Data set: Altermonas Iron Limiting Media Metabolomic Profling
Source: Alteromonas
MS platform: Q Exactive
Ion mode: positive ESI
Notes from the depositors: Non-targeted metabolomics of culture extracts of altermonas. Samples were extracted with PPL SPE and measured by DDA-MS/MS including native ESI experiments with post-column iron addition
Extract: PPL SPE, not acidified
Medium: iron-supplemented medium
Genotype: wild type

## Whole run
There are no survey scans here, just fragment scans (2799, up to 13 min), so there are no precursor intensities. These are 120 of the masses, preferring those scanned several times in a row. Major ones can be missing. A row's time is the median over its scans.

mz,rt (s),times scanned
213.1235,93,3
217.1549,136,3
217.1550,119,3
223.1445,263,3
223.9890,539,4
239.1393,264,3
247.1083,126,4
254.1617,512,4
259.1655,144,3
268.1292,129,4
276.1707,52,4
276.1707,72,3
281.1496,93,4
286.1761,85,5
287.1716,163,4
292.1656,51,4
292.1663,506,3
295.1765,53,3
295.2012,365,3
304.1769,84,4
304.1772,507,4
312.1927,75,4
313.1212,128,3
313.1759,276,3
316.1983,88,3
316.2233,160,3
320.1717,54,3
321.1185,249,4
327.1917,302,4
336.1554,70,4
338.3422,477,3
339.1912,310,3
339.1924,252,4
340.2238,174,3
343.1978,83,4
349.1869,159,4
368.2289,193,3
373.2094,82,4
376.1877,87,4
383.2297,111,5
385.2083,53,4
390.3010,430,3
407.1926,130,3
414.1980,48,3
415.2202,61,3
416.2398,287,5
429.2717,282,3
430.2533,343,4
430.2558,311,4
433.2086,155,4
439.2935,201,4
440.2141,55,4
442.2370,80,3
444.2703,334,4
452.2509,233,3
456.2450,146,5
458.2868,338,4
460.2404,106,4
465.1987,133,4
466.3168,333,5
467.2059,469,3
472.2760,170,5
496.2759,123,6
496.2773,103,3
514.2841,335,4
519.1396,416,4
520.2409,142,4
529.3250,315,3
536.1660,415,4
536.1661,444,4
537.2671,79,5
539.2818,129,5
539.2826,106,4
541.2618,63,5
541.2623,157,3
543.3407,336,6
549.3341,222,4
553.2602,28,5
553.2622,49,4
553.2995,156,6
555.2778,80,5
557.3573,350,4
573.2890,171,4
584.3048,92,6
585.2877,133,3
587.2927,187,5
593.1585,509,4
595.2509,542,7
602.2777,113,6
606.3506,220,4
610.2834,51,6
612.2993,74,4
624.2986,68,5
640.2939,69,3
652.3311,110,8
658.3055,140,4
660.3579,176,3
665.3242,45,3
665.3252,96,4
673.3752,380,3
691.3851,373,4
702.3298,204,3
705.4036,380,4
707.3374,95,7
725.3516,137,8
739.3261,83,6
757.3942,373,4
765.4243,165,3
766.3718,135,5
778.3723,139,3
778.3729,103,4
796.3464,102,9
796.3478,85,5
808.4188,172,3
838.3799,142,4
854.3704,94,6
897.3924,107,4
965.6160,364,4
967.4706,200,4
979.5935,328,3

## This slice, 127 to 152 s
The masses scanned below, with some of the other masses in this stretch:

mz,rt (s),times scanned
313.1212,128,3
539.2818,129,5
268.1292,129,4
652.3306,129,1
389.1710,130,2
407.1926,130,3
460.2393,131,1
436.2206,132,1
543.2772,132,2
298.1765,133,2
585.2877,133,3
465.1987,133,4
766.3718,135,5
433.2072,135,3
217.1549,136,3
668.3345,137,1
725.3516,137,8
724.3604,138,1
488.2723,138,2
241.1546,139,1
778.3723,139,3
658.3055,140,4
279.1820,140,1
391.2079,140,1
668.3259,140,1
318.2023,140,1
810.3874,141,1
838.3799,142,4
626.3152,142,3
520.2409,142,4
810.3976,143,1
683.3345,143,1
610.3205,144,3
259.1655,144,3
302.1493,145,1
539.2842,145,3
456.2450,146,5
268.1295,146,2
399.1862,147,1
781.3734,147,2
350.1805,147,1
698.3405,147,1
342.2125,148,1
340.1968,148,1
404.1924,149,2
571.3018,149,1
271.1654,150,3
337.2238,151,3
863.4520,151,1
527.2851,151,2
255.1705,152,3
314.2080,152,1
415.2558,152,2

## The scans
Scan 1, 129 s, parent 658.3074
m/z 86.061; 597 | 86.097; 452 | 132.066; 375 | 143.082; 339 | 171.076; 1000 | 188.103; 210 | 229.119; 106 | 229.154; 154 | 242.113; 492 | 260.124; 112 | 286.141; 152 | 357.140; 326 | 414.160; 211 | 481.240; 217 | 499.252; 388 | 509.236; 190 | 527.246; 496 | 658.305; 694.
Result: Likely formula C27H43N7O12 ([M+H]+, ion C27H44N7O12+). Estimated probability 0.81.
Assigned peaks: 658.305 precursor; 242.113 C10H16N3O4+; 229.154 C11H21N2O3+; 188.103 C7H14N3O3+; 171.076 C7H11N2O3+; 143.082 C6H11N2O2+; 132.066 C5H10NO3+; 86.097 C5H12N+; 86.061 C4H8NO+

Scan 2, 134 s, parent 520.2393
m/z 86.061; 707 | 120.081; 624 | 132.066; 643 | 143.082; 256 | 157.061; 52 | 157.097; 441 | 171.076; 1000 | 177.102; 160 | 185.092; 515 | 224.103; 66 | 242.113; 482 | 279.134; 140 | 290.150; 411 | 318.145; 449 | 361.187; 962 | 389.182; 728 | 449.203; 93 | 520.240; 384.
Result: Likely formula C24H33N5O8 ([M+H]+, ion C24H34N5O8+). Estimated probability 0.98. Likely class: Carboxylic acids and derivatives.
Candidates for C24H33N5O8 [M+H]+, with the chance of each: CC(N)C(=O)N1CC(O)CC1C(=O)NCC(=O)NC(Cc1ccccc1)C(=O)N1CC(O)CC1C(=O)O (in silico) 0.17; other 0.83
Assigned peaks: 520.240 precursor; 449.203 C21H29N4O7+ loss of C3H5NO; 389.182 C19H25N4O5+ loss of C5H9NO3; 318.145 C16H20N3O4+; 290.150 C15H20N3O3+; 279.134 C14H19N2O4+; 242.113 C10H16N3O4+; 224.103 C10H14N3O3+; 185.092 C8H13N2O3+; 177.102 C10H13N2O+; 171.076 C7H11N2O3+; 157.097 C7H13N2O2+; 157.061 C6H9N2O3+; 143.082 C6H11N2O2+; 132.066 C5H10NO3+; 120.081 C8H10N+; 86.061 C4H8NO+

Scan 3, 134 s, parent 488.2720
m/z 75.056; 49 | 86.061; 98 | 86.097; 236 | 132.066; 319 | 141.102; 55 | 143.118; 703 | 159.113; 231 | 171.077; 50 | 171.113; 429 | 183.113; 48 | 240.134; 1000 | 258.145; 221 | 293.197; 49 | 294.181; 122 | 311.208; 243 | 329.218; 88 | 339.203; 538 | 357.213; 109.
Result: Likely formula C21H37N5O8 ([M+H]+, ion C21H38N5O8+). Estimated probability 0.81.
Assigned peaks: 357.213 C16H29N4O5+ loss of C5H9NO3; 329.218 C15H29N4O4+ loss of C6H9NO4; 294.181 C15H24N3O3+ loss of C6H14N2O5; 258.145 C11H20N3O4+; 240.134 C11H18N3O3+; 183.113 C9H15N2O2+; 171.113 C8H15N2O2+; 171.077 C7H11N2O3+; 159.113 C7H15N2O2+; 143.118 C7H15N2O+; 141.102 C7H13N2O+; 132.066 C5H10NO3+; 86.097 C5H12N+; 86.061 C4H8NO+; 75.056 C2H7N2O+

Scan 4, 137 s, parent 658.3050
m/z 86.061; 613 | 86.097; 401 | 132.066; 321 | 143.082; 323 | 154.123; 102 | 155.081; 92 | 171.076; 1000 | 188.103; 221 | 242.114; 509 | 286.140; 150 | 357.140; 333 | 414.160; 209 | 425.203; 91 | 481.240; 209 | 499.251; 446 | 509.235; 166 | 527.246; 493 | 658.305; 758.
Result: Likely formula C27H43N7O12 ([M+H]+, ion C27H44N7O12+). Estimated probability 0.81.
Assigned peaks: 658.305 precursor; 242.114 C10H16N3O4+; 188.103 C7H14N3O3+; 171.076 C7H11N2O3+; 155.081 C7H11N2O2+; 154.123 C9H16NO+; 143.082 C6H11N2O2+; 132.066 C5H10NO3+; 86.097 C5H12N+; 86.061 C4H8NO+

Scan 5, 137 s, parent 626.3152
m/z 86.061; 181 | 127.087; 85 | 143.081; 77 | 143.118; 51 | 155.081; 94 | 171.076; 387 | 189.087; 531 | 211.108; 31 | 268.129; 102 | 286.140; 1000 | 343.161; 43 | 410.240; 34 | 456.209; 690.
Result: Likely formula C27H43N7O10 ([M+H]+, ion C27H44N7O10+). Estimated probability 0.86.
Assigned peaks: 456.209 C19H30N5O8+ loss of C8H14N2O2; 286.140 C12H20N3O5+; 268.129 C12H18N3O4+; 189.087 C7H13N2O4+; 171.076 C7H11N2O3+; 155.081 C7H11N2O2+; 143.118 C7H15N2O+; 143.081 C6H11N2O2+; 127.087 C6H11N2O+; 86.061 C4H8NO+

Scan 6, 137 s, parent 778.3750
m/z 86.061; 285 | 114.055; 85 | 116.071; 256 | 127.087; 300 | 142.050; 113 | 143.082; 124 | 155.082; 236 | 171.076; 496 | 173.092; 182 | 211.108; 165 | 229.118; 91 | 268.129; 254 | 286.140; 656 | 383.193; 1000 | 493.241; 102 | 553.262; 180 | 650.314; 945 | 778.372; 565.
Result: Likely formula C34H51N9O12 ([M+H]+, ion C34H52N9O12+). Estimated probability 0.81. Likely class: Polypeptides.
Assigned peaks: 778.372 precursor; 268.129 C12H18N3O4+; 229.118 C10H17N2O4+; 211.108 C10H15N2O3+; 173.092 C7H13N2O3+; 171.076 C7H11N2O3+; 155.082 C7H11N2O2+; 143.082 C6H11N2O2+; 142.050 C6H8NO3+; 127.087 C6H11N2O+; 116.071 C5H10NO2+; 114.055 C5H8NO2+; 86.061 C4H8NO+

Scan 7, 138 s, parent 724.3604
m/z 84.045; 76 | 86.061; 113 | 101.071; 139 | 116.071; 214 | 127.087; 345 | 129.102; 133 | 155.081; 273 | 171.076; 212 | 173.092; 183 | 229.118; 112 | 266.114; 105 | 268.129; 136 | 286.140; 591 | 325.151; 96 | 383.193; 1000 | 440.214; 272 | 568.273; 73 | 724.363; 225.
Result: Best ion formula, uncertain: C31H50N9O11+. Estimated probability 0.51.
Assigned peaks: 724.363 precursor; 286.140 C12H20N3O5+; 268.129 C12H18N3O4+; 229.118 C10H17N2O4+; 173.092 C7H13N2O3+; 171.076 C7H11N2O3+; 155.081 C7H11N2O2+; 129.102 C6H13N2O+; 127.087 C6H11N2O+; 116.071 C5H10NO2+; 101.071 C4H9N2O+; 86.061 C4H8NO+; 84.045 C4H6NO+

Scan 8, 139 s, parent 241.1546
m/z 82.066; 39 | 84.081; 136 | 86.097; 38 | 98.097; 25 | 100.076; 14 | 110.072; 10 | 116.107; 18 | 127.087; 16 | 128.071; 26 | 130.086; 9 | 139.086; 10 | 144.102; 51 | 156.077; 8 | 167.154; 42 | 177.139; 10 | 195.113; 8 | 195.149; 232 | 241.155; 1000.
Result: Likely formula C12H20N2O3 ([M+H]+, ion C12H21N2O3+). Estimated probability 0.80. Likely class: Carboxylic acids and derivatives.
Assigned peaks: 241.155 precursor; 195.149 C11H19N2O+ loss of CH2O2; 177.139 C11H17N2+ loss of CH2O2 + H2O; 167.154 C10H19N2+ loss of C2H2O3; 144.102 C7H14NO2+ loss of C5H7NO; 139.086 C7H11N2O+ loss of C5H10O2; 128.071 C6H10NO2+ loss of C6H11NO; 127.087 C6H11N2O+ loss of C6H10O2; 116.107 C6H14NO+ loss of C6H7NO2; 100.076 C5H10NO+ loss of C7H11NO2; 98.097 C6H12N+ loss of C6H9NO3; 86.097 C5H12N+ loss of C7H9NO3; 84.081 C5H10N+ loss of C7H11NO3; 82.066 C5H8N+ loss of C7H13NO3

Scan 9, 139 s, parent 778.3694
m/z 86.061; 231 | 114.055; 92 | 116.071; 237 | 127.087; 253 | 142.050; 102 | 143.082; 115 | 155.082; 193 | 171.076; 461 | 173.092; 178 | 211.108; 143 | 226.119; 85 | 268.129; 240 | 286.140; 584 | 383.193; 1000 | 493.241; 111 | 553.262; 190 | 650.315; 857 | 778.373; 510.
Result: Likely formula C34H51N9O12 ([M+H]+, ion C34H52N9O12+). Estimated probability 0.81. Likely class: Polypeptides.
Assigned peaks: 778.373 precursor; 226.119 C10H16N3O3+; 211.108 C10H15N2O3+; 173.092 C7H13N2O3+; 171.076 C7H11N2O3+; 155.082 C7H11N2O2+; 143.082 C6H11N2O2+; 142.050 C6H8NO3+; 127.087 C6H11N2O+; 116.071 C5H10NO2+; 114.055 C5H8NO2+; 86.061 C4H8NO+

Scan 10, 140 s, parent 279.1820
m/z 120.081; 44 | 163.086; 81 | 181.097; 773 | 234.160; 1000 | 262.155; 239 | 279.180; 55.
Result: Likely formula C14H22N4O2 ([M+H]+, ion C14H23N4O2+). Estimated probability 0.85. Likely class: Carboxylic acids and derivatives.
Candidates for C14H22N4O2 [M+H]+, with the chance of each: Cc1nc(C(=O)NC(C(N)=O)C(C)C)c2n1CCCC2 (in silico) 0.13; other 0.87
Assigned peaks: 279.180 precursor; 262.155 C14H20N3O2+ loss of NH3; 234.160 C13H20N3O+ loss of CH3NO; 181.097 C9H13N2O2+ loss of C5H10N2; 163.086 C9H11N2O+ loss of C5H12N2O; 120.081 C8H10N+ loss of C6H13N3O2

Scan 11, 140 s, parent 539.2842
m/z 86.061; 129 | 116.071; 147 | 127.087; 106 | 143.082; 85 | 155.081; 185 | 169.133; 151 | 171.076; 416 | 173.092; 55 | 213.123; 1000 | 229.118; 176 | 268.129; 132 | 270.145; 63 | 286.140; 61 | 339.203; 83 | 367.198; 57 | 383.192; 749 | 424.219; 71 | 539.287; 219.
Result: Low-mass fragments fit 173.092 C7H13N2O3+, 171.076 C7H11N2O3+, 143.082 C6H11N2O2+, 116.071 C5H10NO2+, 86.061 C4H8NO+.

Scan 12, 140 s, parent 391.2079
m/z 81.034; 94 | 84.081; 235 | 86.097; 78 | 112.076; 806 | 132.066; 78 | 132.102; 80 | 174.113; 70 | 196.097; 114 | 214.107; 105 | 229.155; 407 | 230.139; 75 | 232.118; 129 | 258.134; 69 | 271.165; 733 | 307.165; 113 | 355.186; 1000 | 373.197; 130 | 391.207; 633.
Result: Likely formula C17H30N2O8 ([M+H]+, ion C17H31N2O8+). Estimated probability 0.88. Likely class: Carboxylic acids and derivatives.
Assigned peaks: 391.207 precursor; 373.197 C17H29N2O7+ loss of H2O; 355.186 C17H27N2O6+ loss of 2 H2O; 307.165 C16H23N2O4+; 271.165 C13H23N2O4+ loss of C4H8O4; 258.134 C12H20NO5+ loss of C5H11NO3; 232.118 C10H18NO5+ loss of C7H13NO3; 230.139 C11H20NO4+ loss of C6H11NO4; 229.155 C11H21N2O3+ loss of C6H10O5; 214.107 C10H16NO4+ loss of C7H15NO4; 196.097 C10H14NO3+ loss of C7H17NO5; 174.113 C8H16NO3+; 132.102 C6H14NO2+; 132.066 C5H10NO3+; 112.076 C6H10NO+; 86.097 C5H12N+; 84.081 C5H10N+; 81.034 C5H5O+

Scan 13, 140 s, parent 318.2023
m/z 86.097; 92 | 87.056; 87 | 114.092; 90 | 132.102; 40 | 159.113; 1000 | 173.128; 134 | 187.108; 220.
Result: Likely formula C14H27N3O5 ([M+H]+, ion C14H28N3O5+). Estimated probability 0.99. Likely class: Carboxylic acids and derivatives.
Candidates for C14H27N3O5 [M+H]+, with the chance of each: Ser-Val-Leu, CC(C)CC(NC(=O)C(NC(=O)C(N)CO)C(C)C)C(=O)O 0.25; Ser-Val-Ile, CCC(C)C(NC(=O)C(NC(=O)C(N)CO)C(C)C)C(=O)O 0.12; other 0.63
Assigned peaks: 187.108 C8H15N2O3+ loss of C6H13NO2; 173.128 C8H17N2O2+ loss of C6H11NO3; 159.113 C7H15N2O2+ loss of C7H13NO3; 132.102 C6H14NO2+ loss of C8H14N2O3; 114.092 C6H12NO+; 87.056 C3H7N2O+; 86.097 C5H12N+

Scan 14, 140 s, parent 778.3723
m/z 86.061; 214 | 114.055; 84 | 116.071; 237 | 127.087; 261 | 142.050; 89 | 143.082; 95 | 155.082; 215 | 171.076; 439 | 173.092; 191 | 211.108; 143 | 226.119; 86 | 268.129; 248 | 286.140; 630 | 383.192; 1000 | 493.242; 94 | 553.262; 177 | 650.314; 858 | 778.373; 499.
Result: Likely formula C34H51N9O12 ([M+H]+, ion C34H52N9O12+). Estimated probability 0.81. Likely class: Polypeptides.
Assigned peaks: 778.373 precursor; 226.119 C10H16N3O3+; 211.108 C10H15N2O3+; 173.092 C7H13N2O3+; 171.076 C7H11N2O3+; 155.082 C7H11N2O2+; 143.082 C6H11N2O2+; 142.050 C6H8NO3+; 127.087 C6H11N2O+; 116.071 C5H10NO2+; 114.055 C5H8NO2+; 86.061 C4H8NO+

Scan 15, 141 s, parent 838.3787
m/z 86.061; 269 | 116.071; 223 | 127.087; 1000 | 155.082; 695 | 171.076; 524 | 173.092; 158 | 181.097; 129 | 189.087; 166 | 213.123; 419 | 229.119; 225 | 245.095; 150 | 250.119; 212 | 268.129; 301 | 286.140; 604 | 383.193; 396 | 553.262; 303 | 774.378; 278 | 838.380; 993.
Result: Low-mass fragments fit 173.092 C7H13N2O3+, 171.076 C7H11N2O3+, 127.087 C6H11N2O+, 116.071 C5H10NO2+, 86.061 C4H8NO+.

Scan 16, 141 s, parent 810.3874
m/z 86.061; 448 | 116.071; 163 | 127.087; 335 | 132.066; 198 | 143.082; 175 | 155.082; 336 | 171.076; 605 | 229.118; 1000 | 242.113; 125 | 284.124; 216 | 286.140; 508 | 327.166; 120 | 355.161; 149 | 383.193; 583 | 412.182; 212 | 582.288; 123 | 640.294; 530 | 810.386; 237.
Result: Low-mass fragments fit 171.076 C7H11N2O3+, 143.082 C6H11N2O2+, 132.066 C5H10NO3+, 127.087 C6H11N2O+, 116.071 C5H10NO2+, 86.061 C4H8NO+.

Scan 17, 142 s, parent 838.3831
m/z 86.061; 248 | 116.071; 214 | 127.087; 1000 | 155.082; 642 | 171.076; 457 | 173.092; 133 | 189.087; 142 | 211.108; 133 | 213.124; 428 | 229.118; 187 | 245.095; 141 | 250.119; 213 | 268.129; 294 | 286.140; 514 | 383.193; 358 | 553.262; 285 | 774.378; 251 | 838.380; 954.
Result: Low-mass fragments fit 173.092 C7H13N2O3+, 171.076 C7H11N2O3+, 127.087 C6H11N2O+, 116.071 C5H10NO2+, 86.061 C4H8NO+.

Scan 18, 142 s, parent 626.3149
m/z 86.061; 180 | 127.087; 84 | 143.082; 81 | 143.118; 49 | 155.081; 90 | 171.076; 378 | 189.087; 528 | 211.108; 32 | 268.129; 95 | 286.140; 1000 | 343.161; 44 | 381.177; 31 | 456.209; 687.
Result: Likely formula C27H43N7O10 ([M+H]+, ion C27H44N7O10+). Estimated probability 0.86.
Assigned peaks: 456.209 C19H30N5O8+ loss of C8H14N2O2; 286.140 C12H20N3O5+; 268.129 C12H18N3O4+; 189.087 C7H13N2O4+; 171.076 C7H11N2O3+; 155.081 C7H11N2O2+; 143.118 C7H15N2O+; 143.082 C6H11N2O2+; 127.087 C6H11N2O+; 86.061 C4H8NO+

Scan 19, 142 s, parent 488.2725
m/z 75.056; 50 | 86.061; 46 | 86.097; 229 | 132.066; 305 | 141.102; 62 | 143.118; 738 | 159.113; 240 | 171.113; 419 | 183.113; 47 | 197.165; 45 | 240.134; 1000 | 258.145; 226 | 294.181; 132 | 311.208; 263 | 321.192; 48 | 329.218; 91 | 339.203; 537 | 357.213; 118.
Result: Likely formula C21H37N5O8 ([M+H]+, ion C21H38N5O8+). Estimated probability 0.81.
Assigned peaks: 357.213 C16H29N4O5+ loss of C5H9NO3; 329.218 C15H29N4O4+ loss of C6H9NO4; 294.181 C15H24N3O3+ loss of C6H14N2O5; 258.145 C11H20N3O4+; 240.134 C11H18N3O3+; 197.165 C11H21N2O+; 183.113 C9H15N2O2+; 171.113 C8H15N2O2+; 159.113 C7H15N2O2+; 143.118 C7H15N2O+; 141.102 C7H13N2O+; 132.066 C5H10NO3+; 86.097 C5H12N+; 86.061 C4H8NO+; 75.056 C2H7N2O+

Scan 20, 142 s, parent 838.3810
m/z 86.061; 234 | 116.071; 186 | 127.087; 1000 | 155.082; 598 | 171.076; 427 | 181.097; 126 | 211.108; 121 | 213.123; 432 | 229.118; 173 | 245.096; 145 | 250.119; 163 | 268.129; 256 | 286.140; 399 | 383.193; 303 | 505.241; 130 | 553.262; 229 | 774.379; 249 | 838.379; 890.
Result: Low-mass fragments fit 171.076 C7H11N2O3+, 127.087 C6H11N2O+, 116.071 C5H10NO2+, 86.061 C4H8NO+.

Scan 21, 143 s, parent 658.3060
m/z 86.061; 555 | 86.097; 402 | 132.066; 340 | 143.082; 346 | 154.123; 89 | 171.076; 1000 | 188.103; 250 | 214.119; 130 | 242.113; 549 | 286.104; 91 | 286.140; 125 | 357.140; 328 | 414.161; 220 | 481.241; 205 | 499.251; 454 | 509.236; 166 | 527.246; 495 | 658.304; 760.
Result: Likely formula C27H43N7O12 ([M+H]+, ion C27H44N7O12+). Estimated probability 0.81.
Assigned peaks: 658.304 precursor; 242.113 C10H16N3O4+; 214.119 C9H16N3O3+; 188.103 C7H14N3O3+; 171.076 C7H11N2O3+; 154.123 C9H16NO+; 143.082 C6H11N2O2+; 132.066 C5H10NO3+; 86.097 C5H12N+; 86.061 C4H8NO+

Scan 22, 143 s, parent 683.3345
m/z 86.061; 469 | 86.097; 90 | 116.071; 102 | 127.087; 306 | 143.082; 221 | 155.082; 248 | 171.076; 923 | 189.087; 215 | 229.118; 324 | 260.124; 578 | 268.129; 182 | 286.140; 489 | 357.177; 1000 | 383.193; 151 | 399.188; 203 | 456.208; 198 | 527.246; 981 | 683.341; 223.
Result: Best ion formula, uncertain: C29H47N8O11+. Estimated probability 0.68.
Assigned peaks: 683.341 precursor; 268.129 C12H18N3O4+; 260.124 C10H18N3O5+; 229.118 C10H17N2O4+; 189.087 C7H13N2O4+; 171.076 C7H11N2O3+; 155.082 C7H11N2O2+; 143.082 C6H11N2O2+; 127.087 C6H11N2O+; 116.071 C5H10NO2+; 86.097 C5H12N+; 86.061 C4H8NO+

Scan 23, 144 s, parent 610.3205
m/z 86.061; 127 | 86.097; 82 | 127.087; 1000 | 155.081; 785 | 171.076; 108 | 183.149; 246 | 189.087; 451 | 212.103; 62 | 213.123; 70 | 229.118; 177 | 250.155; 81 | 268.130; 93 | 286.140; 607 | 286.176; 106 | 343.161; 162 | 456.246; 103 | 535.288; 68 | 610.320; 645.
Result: Likely formula C27H43N7O9 ([M+H]+, ion C27H44N7O9+). Estimated probability 0.98.
Assigned peaks: 610.320 precursor; 535.288 C25H39N6O7+ loss of C2H5NO2; 456.246 C20H34N5O7+ loss of C7H10N2O2; 343.161 C14H23N4O6+; 286.176 C13H24N3O4+; 250.155 C13H20N3O2+; 229.118 C10H17N2O4+; 213.123 C10H17N2O3+; 212.103 C9H14N3O3+; 189.087 C7H13N2O4+; 183.149 C10H19N2O+; 171.076 C7H11N2O3+; 155.081 C7H11N2O2+; 127.087 C6H11N2O+; 86.097 C5H12N+; 86.061 C4H8NO+

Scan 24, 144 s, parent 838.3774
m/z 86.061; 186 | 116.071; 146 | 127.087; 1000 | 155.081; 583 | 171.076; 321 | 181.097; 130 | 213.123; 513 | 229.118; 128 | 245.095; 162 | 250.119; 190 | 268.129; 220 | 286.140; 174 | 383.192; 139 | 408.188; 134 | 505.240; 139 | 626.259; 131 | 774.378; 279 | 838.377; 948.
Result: Low-mass fragments fit 171.076 C7H11N2O3+, 116.071 C5H10NO2+, 86.061 C4H8NO+.

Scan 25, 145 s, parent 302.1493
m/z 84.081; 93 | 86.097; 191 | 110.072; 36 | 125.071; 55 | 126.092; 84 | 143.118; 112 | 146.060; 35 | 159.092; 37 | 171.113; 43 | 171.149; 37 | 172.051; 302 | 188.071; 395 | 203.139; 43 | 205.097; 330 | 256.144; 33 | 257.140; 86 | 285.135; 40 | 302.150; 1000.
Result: Tentatively prolyltryptophan, O=C(O)C(Cc1c[nH]c2ccccc12)NC(=O)C1CCCN1 or a related isomer (C16H19N3O3, [M+H]+). Estimated probability 0.69. Likely class: Carboxylic acids and derivatives.
Assigned peaks: 302.150 precursor; 256.144 C15H18N3O+ loss of CH2O2; 205.097 C11H13N2O2+ loss of C5H7NO; 188.071 C11H10NO2+ loss of C5H10N2O; 172.051 C9H6N3O+ loss of C7H14O2; 171.113 C8H15N2O2+ loss of C8H5NO; 159.092 C10H11N2+ loss of C6H9NO3; 146.060 C9H8NO+ loss of C7H12N2O2; 143.118 C7H15N2O+ loss of C9H5NO2; 126.092 C7H12NO+ loss of C9H8N2O2; 125.071 C6H9N2O+ loss of C10H11NO2; 110.072 C5H8N3+ loss of C11H12O3; 86.097 C5H12N+; 84.081 C5H10N+

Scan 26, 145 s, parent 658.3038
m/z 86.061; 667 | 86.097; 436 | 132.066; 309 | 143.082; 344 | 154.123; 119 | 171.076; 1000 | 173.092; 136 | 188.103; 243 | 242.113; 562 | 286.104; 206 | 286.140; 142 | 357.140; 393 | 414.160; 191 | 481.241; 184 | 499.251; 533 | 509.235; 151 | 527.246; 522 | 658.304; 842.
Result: Likely formula C27H43N7O12 ([M+H]+, ion C27H44N7O12+). Estimated probability 0.81.
Assigned peaks: 658.304 precursor; 242.113 C10H16N3O4+; 188.103 C7H14N3O3+; 173.092 C7H13N2O3+; 171.076 C7H11N2O3+; 154.123 C9H16NO+; 143.082 C6H11N2O2+; 132.066 C5H10NO3+; 86.097 C5H12N+; 86.061 C4H8NO+

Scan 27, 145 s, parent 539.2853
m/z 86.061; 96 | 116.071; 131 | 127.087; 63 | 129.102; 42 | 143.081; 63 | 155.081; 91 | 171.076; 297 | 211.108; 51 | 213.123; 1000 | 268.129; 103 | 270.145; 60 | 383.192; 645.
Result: Low-mass fragments fit 171.076 C7H11N2O3+, 143.081 C6H11N2O2+, 116.071 C5H10NO2+, 86.061 C4H8NO+.

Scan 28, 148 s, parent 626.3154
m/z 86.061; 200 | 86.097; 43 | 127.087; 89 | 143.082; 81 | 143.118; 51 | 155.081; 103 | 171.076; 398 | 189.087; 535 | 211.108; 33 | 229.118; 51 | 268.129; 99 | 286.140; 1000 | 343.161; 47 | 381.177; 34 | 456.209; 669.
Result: Likely formula C27H43N7O10 ([M+H]+, ion C27H44N7O10+). Estimated probability 0.86.
Assigned peaks: 456.209 C19H30N5O8+ loss of C8H14N2O2; 229.118 C10H17N2O4+; 189.087 C7H13N2O4+; 171.076 C7H11N2O3+; 155.081 C7H11N2O2+; 143.118 C7H15N2O+; 143.082 C6H11N2O2+; 127.087 C6H11N2O+; 86.097 C5H12N+; 86.061 C4H8NO+

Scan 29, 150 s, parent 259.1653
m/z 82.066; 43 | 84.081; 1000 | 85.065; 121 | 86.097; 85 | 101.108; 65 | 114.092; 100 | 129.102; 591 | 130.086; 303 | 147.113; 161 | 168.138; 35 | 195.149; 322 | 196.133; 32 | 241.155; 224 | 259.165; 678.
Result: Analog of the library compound (CCCC=CC(=O)NC(CCCCN)C(=O)O); mass difference +15.9949, +O. So [M+H]+ of C12H22N2O4. Suggests an extra oxygen (hydroxylated or oxidized form). The scaffold is a hypothesis.
Assigned peaks: 259.165 precursor; 241.155 C12H21N2O3+ loss of H2O; 196.133 C11H18NO2+ loss of CH5NO2; 147.113 C6H15N2O2+ loss of C6H8O2; 130.086 C6H12NO2+ loss of C6H11NO2; 129.102 C6H13N2O+ loss of C6H10O3; 114.092 C6H12NO+ loss of C6H11NO3; 101.108 C5H13N2+ loss of C7H10O4; 86.097 C5H12N+ loss of C7H11NO4; 85.065 C5H9O+ loss of C7H14N2O3; 84.081 C5H10N+ loss of C7H13NO4

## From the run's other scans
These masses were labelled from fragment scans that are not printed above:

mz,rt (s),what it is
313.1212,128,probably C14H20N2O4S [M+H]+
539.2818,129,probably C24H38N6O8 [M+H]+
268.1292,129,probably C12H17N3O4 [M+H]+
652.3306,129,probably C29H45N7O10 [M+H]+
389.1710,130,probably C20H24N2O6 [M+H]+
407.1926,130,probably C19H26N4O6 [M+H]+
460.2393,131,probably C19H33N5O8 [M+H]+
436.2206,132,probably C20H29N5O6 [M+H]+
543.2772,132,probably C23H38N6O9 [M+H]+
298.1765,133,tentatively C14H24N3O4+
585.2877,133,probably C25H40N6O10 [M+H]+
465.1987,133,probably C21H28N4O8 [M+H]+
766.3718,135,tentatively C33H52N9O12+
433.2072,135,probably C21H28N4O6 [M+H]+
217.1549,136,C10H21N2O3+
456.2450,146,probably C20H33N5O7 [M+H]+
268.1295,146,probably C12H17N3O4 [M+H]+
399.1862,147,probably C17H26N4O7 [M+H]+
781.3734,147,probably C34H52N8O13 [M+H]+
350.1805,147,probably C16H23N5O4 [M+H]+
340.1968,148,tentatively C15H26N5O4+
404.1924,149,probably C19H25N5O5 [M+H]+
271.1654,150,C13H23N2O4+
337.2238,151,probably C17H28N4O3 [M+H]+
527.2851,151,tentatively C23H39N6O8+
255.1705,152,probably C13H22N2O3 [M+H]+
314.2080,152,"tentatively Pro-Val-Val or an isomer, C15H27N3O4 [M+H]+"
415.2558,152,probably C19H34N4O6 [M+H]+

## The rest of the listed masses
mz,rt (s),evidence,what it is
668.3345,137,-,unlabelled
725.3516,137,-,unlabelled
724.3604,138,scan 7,tentatively C31H50N9O11+
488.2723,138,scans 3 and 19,probably C21H37N5O8 [M+H]+
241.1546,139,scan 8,probably C12H20N2O3 [M+H]+
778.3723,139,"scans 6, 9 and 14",probably C34H51N9O12 [M+H]+
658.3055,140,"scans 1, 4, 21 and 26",probably C27H43N7O12 [M+H]+
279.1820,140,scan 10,probably C14H22N4O2 [M+H]+
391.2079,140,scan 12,probably C17H30N2O8 [M+H]+
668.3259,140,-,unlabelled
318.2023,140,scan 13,probably C14H27N3O5 [M+H]+
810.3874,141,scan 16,unlabelled
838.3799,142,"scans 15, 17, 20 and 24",unlabelled
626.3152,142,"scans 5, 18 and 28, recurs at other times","probably C27H43N7O10 [M+H]+ (perhaps background, or a peak's tail)"
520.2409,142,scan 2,probably C24H33N5O8 [M+H]+
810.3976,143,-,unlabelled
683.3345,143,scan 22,tentatively C29H47N8O11+
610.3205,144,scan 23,probably C27H43N7O9 [M+H]+
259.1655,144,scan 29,probably C12H22N2O4 [M+H]+
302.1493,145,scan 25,"tentatively prolyltryptophan or an isomer, C16H19N3O3 [M+H]+"
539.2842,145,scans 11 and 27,unlabelled
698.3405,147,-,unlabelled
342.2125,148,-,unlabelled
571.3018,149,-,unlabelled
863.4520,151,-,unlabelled